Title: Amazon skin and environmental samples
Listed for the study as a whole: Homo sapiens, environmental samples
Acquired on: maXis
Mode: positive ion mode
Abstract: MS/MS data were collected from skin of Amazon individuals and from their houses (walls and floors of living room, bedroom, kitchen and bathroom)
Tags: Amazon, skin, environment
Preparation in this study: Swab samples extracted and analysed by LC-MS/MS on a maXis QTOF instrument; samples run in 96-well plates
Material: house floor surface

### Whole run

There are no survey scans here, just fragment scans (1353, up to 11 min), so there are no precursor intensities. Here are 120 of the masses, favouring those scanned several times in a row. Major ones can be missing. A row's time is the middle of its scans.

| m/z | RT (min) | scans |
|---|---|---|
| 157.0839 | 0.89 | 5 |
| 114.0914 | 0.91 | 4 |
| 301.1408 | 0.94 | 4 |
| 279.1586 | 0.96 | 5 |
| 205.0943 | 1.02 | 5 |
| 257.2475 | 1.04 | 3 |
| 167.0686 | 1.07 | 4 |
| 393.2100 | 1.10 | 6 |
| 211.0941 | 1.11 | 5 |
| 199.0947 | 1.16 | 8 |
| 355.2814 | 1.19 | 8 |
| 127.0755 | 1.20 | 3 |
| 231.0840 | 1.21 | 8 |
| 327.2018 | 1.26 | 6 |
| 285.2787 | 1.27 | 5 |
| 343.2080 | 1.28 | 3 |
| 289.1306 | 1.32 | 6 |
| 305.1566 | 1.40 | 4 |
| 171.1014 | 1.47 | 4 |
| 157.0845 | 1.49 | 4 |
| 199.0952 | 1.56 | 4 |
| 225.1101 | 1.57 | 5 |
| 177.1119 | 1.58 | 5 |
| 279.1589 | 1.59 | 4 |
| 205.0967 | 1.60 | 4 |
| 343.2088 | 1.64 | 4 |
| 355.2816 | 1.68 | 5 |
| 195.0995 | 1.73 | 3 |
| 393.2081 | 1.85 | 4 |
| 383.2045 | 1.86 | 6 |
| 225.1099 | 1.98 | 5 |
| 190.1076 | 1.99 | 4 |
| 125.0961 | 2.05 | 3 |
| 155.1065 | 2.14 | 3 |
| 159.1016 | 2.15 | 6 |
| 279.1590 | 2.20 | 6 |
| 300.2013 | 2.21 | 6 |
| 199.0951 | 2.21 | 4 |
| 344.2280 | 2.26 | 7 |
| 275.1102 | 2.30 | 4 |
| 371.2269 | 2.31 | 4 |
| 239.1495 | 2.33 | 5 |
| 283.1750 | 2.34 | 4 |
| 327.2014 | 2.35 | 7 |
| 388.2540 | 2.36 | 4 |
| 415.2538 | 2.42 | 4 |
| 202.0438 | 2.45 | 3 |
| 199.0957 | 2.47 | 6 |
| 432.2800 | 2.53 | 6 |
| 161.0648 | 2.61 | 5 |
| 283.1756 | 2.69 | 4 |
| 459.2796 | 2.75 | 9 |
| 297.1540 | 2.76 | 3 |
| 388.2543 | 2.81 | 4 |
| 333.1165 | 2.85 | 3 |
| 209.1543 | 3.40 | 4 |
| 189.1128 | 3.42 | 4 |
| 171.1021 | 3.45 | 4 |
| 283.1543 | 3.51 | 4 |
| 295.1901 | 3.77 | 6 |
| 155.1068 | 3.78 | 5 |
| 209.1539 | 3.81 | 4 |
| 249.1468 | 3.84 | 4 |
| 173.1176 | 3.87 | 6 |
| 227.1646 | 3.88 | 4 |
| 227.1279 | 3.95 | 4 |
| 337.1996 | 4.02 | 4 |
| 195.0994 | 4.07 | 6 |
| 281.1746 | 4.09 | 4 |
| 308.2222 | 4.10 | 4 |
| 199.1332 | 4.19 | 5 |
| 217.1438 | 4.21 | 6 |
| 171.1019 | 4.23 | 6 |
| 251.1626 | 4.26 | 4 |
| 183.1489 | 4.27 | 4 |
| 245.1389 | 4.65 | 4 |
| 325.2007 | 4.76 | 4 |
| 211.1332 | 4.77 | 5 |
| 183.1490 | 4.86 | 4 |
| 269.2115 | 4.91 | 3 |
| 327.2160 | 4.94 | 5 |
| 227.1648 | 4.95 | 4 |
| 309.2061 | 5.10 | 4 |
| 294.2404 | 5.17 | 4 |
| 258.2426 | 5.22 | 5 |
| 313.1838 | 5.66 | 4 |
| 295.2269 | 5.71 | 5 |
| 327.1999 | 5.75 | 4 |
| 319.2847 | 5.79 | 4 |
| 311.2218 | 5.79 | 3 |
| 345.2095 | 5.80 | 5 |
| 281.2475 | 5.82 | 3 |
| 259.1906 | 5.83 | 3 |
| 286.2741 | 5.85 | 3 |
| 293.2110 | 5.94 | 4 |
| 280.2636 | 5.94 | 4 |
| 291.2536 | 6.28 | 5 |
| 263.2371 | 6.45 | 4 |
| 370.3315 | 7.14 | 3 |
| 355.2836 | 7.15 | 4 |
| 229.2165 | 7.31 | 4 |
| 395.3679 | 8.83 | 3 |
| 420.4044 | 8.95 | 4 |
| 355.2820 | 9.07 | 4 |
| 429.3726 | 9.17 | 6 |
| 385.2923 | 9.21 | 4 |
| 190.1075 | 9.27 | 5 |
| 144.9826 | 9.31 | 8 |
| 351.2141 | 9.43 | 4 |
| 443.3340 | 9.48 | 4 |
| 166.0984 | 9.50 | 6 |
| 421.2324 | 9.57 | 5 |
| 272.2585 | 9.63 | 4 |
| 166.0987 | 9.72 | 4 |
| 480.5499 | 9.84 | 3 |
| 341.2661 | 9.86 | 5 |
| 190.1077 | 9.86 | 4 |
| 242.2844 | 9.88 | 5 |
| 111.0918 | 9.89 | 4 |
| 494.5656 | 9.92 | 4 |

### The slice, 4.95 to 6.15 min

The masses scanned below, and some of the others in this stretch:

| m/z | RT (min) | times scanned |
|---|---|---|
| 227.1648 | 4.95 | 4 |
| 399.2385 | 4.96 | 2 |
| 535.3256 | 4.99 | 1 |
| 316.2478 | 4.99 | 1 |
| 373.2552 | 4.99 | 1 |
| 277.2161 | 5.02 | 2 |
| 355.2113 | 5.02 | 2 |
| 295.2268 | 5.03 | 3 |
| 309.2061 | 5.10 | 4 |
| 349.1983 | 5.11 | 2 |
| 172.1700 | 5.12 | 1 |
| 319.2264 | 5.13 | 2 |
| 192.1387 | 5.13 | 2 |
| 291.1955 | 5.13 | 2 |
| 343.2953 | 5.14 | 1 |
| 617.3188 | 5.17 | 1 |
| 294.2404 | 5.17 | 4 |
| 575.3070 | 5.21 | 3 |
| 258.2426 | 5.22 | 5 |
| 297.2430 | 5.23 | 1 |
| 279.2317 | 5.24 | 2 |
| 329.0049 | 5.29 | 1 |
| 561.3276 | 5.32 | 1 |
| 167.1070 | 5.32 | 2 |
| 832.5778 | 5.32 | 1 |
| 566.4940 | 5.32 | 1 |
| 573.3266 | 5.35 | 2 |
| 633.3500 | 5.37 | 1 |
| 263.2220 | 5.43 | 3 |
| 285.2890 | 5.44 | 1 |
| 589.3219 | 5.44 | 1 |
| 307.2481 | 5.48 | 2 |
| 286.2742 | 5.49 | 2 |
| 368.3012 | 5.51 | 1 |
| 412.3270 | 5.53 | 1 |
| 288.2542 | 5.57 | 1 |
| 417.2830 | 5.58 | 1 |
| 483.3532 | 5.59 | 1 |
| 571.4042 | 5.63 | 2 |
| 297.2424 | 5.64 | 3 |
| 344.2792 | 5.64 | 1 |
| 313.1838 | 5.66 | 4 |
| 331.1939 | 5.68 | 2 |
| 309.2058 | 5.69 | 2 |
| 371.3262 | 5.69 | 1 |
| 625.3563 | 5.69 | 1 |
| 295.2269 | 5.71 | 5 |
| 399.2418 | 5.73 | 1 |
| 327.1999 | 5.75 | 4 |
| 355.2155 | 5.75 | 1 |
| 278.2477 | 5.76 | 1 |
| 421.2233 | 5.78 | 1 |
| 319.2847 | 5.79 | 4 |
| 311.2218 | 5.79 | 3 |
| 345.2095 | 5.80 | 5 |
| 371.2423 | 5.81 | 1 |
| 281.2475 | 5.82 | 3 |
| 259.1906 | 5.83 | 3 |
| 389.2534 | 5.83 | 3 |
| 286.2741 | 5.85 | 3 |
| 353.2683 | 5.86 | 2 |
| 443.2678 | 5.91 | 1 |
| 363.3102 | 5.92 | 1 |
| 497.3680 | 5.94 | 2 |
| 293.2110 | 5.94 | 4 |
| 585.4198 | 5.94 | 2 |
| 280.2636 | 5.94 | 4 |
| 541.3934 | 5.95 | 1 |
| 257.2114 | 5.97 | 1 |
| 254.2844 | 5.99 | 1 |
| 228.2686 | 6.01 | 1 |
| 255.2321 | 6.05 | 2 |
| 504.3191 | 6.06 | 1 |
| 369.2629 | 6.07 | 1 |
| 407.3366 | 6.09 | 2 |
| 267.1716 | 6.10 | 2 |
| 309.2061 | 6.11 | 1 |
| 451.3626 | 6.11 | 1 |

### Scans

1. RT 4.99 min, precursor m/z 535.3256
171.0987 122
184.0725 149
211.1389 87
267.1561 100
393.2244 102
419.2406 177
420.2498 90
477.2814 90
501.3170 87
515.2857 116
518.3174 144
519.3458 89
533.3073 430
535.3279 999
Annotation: No annotation.

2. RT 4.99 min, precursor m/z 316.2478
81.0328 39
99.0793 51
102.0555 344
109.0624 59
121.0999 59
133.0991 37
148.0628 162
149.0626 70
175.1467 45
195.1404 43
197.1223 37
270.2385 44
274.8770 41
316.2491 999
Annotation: Tentative composition C17H34NO4+.

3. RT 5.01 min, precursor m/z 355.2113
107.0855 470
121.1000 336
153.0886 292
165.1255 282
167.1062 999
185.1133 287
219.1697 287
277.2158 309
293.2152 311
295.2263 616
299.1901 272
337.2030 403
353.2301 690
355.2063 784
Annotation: By mass alone: 107.0855 C8H11+.

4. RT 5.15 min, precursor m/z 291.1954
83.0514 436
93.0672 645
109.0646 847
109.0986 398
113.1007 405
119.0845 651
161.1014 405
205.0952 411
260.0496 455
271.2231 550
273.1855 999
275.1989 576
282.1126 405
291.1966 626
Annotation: Assigned ions: 273.1855 C18H25O2+, 119.0845 C9H11+, 109.0646 C7H9O+. The ion is C18H27O3+. Much of the strong signal is not assigned to this ion.

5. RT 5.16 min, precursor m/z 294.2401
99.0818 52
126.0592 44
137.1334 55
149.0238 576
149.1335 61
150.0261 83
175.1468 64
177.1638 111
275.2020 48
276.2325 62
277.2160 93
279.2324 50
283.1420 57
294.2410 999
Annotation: The ion is C16H33NNaO2+. This ion alone may not settle the call.

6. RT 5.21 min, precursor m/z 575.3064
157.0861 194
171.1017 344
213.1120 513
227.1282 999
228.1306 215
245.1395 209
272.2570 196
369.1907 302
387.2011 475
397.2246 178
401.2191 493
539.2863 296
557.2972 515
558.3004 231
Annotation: Tentative composition C28H47O12+.

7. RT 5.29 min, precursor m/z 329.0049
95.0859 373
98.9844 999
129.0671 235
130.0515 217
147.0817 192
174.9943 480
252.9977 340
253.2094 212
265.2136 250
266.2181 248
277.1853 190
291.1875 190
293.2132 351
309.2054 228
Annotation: By mass alone: 95.0859 C7H11+.

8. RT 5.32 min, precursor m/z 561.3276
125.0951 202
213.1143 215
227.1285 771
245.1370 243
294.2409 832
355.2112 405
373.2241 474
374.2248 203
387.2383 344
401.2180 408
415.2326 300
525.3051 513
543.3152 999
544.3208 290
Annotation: Tentative composition C28H49O11+.

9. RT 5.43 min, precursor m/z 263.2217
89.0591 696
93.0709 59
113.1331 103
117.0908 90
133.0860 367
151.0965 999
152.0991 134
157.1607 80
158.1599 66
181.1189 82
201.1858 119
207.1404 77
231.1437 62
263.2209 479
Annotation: Fragments: 201.1858 C12H25O2+, 151.0965 C6H15O4+, 117.0908 C6H13O2+, 113.1331 C8H17+. Ion C14H31O4+, likely [M+H]+ of C14H30O4; structure open. Likely class: Organooxygen compounds.
Candidates for C14H30O4 [M+H]+, with the chance of each: 2-[2-(2-octoxyethoxy)ethoxy]ethanol, CCCCCCCCOCCOCCOCCO 0.50; 2-[2-[2-(2-ethylhexoxy)ethoxy]ethoxy]ethanol, CCCCC(CC)COCCOCCOCCO 0.04; none of these 0.46

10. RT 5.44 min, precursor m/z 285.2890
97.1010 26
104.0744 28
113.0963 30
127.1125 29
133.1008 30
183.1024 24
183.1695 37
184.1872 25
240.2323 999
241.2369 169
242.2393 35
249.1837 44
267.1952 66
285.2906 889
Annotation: Tentative composition C17H37N2O+. This scan alone may not settle the call.
Candidates for C17H36N2O [M+H]+, with the chance of each: N-[2-(dimethylamino)ethyl]tridecanamide, CCCCCCCCCCCCC(=O)NCCN(C)C 0.09; N-[3-(Dimethylamino)propyl]dodecanamide, CCCCCCCCCCCC(=O)NCCCN(C)C 0.05; none of these 0.86

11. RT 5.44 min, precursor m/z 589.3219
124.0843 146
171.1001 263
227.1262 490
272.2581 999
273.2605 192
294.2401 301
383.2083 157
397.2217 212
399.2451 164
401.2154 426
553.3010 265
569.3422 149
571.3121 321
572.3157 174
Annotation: The ion is C29H49O12+. This scan alone may not settle the call. Much of the strong signal is not assigned to this ion.

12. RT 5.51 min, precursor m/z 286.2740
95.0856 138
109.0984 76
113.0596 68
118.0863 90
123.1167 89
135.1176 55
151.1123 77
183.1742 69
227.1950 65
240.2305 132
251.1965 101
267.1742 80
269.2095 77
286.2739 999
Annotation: Fragments: 118.0863 C5H12NO2+, 95.0856 C7H11+. Tentative composition C17H36NO2+.

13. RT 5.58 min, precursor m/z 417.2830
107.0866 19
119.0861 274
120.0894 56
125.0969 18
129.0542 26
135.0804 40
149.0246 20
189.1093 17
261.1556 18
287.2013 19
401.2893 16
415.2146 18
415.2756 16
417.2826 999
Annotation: Ion C20H42NaO7+, likely [M+Na]+ of C20H42O7; structure open. Likely class: Organooxygen compounds. This ion alone may not settle the call.

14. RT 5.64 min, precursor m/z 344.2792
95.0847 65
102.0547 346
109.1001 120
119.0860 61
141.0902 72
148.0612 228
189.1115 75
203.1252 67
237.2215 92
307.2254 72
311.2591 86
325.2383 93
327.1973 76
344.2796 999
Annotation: Peaks explained: 237.2215 C16H29O+, 148.0612 C5H10NO4+, 102.0547 C4H8NO2+. Tentative composition C19H38NO4+.

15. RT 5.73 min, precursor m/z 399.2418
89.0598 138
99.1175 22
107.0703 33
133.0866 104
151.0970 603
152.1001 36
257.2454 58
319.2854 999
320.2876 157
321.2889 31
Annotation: Assigned product ions: 319.2854 C18H39O4+, 151.0970 C6H15O4+, 133.0866 C6H13O3+, 89.0598 C4H9O2+. [M+H]+ of C18H38O7S; a weak lead is 2-[2-(2-dodecoxyethoxy)ethoxy]ethyl hydrogen sulfate, CCCCCCCCCCCCOCCOCCOCCOS(=O)(=O)O or something close to it. Likely class: Organic sulfuric acids and derivatives.

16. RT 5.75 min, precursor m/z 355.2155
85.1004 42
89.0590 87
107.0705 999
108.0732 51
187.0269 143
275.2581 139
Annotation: Peaks explained: 275.2581 C16H35O3+, 187.0269 C4H11O6S+, 107.0705 C4H11O3+, 89.0590 C4H9O2+. [M+H]+ of C16H34O6S; probably 2-(2-dodecoxyethoxy)ethyl hydrogen sulfate, CCCCCCCCCCCCOCCOCCOS(=O)(=O)O or a near isomer. Likely class: Organic sulfuric acids and derivatives.

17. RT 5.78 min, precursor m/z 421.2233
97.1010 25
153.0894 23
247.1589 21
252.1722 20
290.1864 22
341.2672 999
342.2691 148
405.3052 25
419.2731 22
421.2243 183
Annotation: Elutes with scan 15, and the two masses fit one molecule, C18H38O7S, as [M+H]+ there and [M+Na]+ here. [M+Na]+ of C18H38O7S; a weak lead is 2-[2-(2-dodecoxyethoxy)ethoxy]ethyl hydrogen sulfate, CCCCCCCCCCCCOCCOCCOCCOS(=O)(=O)O or something close to it. Likely class: Organic sulfuric acids and derivatives.

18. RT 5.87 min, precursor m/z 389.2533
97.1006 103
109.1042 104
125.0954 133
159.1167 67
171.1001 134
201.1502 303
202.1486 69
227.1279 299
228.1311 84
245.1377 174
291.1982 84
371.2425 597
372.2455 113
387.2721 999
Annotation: Tentative composition C20H37O7+. This scan alone may not settle the call.

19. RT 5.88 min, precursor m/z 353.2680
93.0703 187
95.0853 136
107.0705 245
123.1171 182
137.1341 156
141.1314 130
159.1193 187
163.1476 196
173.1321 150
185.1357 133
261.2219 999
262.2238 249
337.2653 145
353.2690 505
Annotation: Tentative composition C21H37O4+.

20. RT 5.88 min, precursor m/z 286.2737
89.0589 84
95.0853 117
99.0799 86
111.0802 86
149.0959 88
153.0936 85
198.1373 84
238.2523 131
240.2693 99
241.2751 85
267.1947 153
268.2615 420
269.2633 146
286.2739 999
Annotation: Assigned product ions: 240.2693 C16H34N+, 238.2523 C16H32N+, 95.0853 C7H11+. Tentative composition C17H36NO2+.

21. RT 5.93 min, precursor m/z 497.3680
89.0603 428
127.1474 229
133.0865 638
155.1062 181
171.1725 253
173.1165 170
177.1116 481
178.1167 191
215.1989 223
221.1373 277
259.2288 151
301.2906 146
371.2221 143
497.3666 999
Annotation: Tentative composition C25H53O9+.

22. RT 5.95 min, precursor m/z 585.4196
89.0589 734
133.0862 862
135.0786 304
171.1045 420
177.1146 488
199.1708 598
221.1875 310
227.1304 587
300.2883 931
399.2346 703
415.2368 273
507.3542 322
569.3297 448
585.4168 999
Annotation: By mass alone: 133.0862 C6H13O3+, 89.0589 C4H9O2+.

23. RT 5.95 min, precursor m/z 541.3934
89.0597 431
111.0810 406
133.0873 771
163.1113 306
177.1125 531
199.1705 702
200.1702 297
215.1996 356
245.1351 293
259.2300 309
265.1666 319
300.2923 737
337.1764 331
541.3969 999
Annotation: By mass alone: 111.0810 C7H11O+, 89.0597 C4H9O2+.

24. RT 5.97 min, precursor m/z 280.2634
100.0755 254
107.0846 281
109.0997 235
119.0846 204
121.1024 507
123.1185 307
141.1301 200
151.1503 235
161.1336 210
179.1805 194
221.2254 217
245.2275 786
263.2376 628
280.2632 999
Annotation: Assigned ions: 263.2376 C18H31O+, 245.2275 C18H29+, 107.0846 C8H11+. Probably FA 18:2 amide, C18H33NO, as [M+H]+.

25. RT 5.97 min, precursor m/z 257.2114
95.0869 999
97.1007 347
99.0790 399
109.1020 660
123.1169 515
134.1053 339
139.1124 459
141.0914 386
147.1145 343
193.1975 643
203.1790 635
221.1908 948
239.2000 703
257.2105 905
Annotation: Assigned product ions: 239.2000 C15H27O2+, 221.1908 C15H25O+, 203.1790 C15H23+, 139.1124 C9H15O+, 123.1169 C9H15+, 109.1020 C8H13+. The ion is C15H29O3+.

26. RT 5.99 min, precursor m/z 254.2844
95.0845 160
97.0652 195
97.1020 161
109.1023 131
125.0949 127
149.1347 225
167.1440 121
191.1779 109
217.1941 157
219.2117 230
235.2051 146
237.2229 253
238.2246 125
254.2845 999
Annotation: Fragments: 97.1020 C7H13+, 95.0845 C7H11+. Tentative composition C17H36N+. Much of the strong signal is not assigned to this ion.

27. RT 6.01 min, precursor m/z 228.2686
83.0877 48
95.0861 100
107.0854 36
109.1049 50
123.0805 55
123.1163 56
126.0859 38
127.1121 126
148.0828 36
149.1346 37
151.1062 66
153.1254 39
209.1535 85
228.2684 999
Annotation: Tentative composition C15H34N+. The call may need more than this one scan.

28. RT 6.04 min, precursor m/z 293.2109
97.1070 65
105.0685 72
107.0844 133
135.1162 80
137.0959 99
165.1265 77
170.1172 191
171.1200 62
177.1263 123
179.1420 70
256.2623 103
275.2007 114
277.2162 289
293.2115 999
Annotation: Fragments: 275.2007 C18H27O2+, 177.1263 C12H17O+, 137.0959 C9H13O+. The ion is C18H29O3+.

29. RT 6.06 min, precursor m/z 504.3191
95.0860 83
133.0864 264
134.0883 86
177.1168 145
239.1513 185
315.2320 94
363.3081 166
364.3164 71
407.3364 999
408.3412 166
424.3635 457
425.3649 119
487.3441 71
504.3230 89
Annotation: Tentative composition C22H50NO9S+. This scan alone may not settle the call.
Candidates for C22H46O9S [M+NH4]+, with the chance of each: C12-alkyl-5-ethoxy-sulfate, CCCCCCCCCCCCOCCOCCOCCOCCOCCOS(=O)(=O)O 0.27; none of these 0.73

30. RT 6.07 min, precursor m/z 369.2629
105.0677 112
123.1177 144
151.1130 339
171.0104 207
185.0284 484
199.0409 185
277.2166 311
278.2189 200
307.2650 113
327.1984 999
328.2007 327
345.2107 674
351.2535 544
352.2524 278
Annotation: Tentative composition C21H37O5+. Much of the strong signal is not assigned to this ion.

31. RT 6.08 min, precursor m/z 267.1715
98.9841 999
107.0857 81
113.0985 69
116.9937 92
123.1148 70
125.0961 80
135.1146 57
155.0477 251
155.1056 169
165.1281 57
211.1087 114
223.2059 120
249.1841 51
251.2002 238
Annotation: Fragments: 211.1087 C8H20O4P+, 165.1281 C11H17O+, 155.0477 C4H12O4P+, 125.0961 C8H13O+, 107.0857 C8H11+, 98.9841 H4O4P+. Tentatively Tributyl phosphate, CCCCOP(=O)(OCCCC)OCCCC (C12H27O4P, [M+H]+). Likely class: Organic phosphoric acids and derivatives.
Candidates for C12H27O4P [M+H]+, with the chance of each: Tributyl phosphate, CCCCOP(=O)(OCCCC)OCCCC 0.56; Triisobutyl phosphate, CC(C)COP(=O)(OCC(C)C)OCC(C)C 0.05; none of these 0.39

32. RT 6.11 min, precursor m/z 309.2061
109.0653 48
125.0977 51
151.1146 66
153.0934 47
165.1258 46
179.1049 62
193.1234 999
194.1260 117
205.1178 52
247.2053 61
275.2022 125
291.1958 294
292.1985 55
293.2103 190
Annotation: The ion is C18H29O4+. This scan alone may not settle the call.

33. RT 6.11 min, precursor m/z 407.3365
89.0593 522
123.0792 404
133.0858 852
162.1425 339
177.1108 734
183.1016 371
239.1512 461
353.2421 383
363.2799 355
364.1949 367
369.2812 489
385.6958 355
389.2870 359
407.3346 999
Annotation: [M+H]+ of C22H46O6; a weak lead is Laureth-5, CCCCCCCCCCCCOCCOCCOCCOCCOCCO or something close to it. Much of the strong signal is not assigned to this ion.

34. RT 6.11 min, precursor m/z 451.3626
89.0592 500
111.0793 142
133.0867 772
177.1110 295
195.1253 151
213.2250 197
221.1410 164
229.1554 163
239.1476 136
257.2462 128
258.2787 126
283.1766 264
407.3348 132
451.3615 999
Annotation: Assigned ions: 407.3348 C22H47O6+, 283.1766 C12H27O7+, 257.2462 C16H33O2+, 239.1476 C10H23O6+. Ion C24H51O7+, likely [M+H]+ of C24H50O7; structure open.

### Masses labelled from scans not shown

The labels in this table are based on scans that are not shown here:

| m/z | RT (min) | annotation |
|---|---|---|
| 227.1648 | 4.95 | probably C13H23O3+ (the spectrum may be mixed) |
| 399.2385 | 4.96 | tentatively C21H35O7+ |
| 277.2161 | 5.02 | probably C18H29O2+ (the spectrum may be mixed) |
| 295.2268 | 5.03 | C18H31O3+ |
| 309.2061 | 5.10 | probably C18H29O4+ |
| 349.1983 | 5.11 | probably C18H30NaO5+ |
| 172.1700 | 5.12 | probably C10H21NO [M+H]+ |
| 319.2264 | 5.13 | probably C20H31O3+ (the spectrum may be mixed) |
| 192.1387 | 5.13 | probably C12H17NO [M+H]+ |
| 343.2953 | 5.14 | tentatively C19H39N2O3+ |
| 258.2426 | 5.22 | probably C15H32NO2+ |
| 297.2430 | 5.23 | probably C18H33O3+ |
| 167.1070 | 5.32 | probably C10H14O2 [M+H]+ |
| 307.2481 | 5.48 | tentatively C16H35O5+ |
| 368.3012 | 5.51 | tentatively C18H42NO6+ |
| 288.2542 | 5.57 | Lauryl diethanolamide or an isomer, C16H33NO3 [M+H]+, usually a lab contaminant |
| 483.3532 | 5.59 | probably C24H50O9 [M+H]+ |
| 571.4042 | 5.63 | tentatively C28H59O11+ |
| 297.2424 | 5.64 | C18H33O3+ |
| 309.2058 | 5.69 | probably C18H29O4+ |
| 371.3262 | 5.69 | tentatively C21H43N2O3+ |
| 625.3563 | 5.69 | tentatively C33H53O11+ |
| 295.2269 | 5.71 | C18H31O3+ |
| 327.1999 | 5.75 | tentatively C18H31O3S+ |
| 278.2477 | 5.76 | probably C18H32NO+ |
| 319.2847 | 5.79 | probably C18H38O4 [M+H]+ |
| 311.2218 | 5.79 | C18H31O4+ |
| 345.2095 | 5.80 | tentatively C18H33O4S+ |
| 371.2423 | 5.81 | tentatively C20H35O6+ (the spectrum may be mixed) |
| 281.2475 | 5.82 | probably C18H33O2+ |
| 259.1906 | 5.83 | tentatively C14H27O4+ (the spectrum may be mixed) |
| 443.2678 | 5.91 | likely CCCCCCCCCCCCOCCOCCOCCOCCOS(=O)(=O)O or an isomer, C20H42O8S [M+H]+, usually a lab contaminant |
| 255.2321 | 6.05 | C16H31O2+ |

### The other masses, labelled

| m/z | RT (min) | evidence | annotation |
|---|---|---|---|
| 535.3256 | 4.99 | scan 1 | no label |
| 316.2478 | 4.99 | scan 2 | tentatively C17H34NO4+ |
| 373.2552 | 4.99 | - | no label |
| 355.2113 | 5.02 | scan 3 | no label |
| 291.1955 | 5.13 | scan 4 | probably C18H27O3+ (the spectrum may be mixed) |
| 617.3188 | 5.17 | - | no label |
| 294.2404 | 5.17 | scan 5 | probably C16H33NNaO2+ |
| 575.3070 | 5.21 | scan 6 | tentatively C28H47O12+ |
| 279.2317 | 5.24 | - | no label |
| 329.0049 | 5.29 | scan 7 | no label |
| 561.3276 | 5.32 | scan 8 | tentatively C28H49O11+ |
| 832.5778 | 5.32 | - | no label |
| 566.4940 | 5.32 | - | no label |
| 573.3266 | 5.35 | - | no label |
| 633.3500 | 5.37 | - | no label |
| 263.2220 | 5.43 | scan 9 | probably C14H30O4 [M+H]+ |
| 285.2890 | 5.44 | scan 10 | tentatively C17H37N2O+ |
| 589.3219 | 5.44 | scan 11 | probably C29H49O12+ (the spectrum may be mixed) |
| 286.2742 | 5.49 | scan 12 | tentatively C17H36NO2+ |
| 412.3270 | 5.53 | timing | probably [M+NH4]+ of the molecule that gives 417.2830 (C20H42O7) |
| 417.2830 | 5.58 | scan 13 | probably C20H42O7 [M+Na]+ |
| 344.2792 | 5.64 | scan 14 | tentatively C19H38NO4+ |
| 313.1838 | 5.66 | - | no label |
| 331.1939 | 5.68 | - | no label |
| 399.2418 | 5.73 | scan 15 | tentatively 2-[2-(2-dodecoxyethoxy)ethoxy]ethyl hydrogen sulfate or an isomer, C18H38O7S [M+H]+, usually a lab contaminant |
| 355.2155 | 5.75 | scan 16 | likely 2-(2-dodecoxyethoxy)ethyl hydrogen sulfate or an isomer, C16H34O6S [M+H]+, usually a lab contaminant |
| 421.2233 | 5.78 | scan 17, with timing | probably [M+Na]+ of the molecule that gives 399.2418 (C18H38O7S), usually a lab contaminant |
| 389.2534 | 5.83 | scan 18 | tentatively C20H37O7+ |
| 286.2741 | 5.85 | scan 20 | tentatively C17H36NO2+ |
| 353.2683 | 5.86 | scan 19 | tentatively C21H37O4+ |
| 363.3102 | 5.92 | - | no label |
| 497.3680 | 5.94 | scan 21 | tentatively C25H53O9+ |
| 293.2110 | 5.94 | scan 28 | probably C18H29O3+ |
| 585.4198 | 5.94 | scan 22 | no label |
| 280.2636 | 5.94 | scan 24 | likely FA 18:2 amide, C18H33NO [M+H]+ |
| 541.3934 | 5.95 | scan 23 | no label |
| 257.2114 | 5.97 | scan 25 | probably C15H29O3+ |
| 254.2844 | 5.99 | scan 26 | tentatively C17H36N+ (the spectrum may be mixed) |
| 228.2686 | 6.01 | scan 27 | tentatively C15H34N+ |
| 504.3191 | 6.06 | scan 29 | tentatively C22H50NO9S+ |
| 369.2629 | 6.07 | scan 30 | tentatively C21H37O5+ (the spectrum may be mixed) |
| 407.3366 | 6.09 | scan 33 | tentatively Laureth-5 or an isomer, C22H46O6 [M+H]+ (the spectrum may be mixed), usually a lab contaminant |
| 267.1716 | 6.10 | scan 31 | tentatively Tributyl phosphate, C12H27O4P [M+H]+, usually a lab contaminant |
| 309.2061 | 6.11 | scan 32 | probably C18H29O4+ |
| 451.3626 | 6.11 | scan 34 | probably C24H50O7 [M+H]+ |

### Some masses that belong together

- At 5.58 min, 2 masses probably come from one molecule, C20H42O7: 417.2830 [M+Na]+ and 412.3270 [M+NH4]+.
- At 5.73 min, 2 masses probably come from one molecule, tentatively 2-[2-(2-dodecoxyethoxy)ethoxy]ethyl hydrogen sulfate or an isomer (C18H38O7S), usually a lab contaminant: 399.2418 [M+H]+ and 421.2233 [M+Na]+.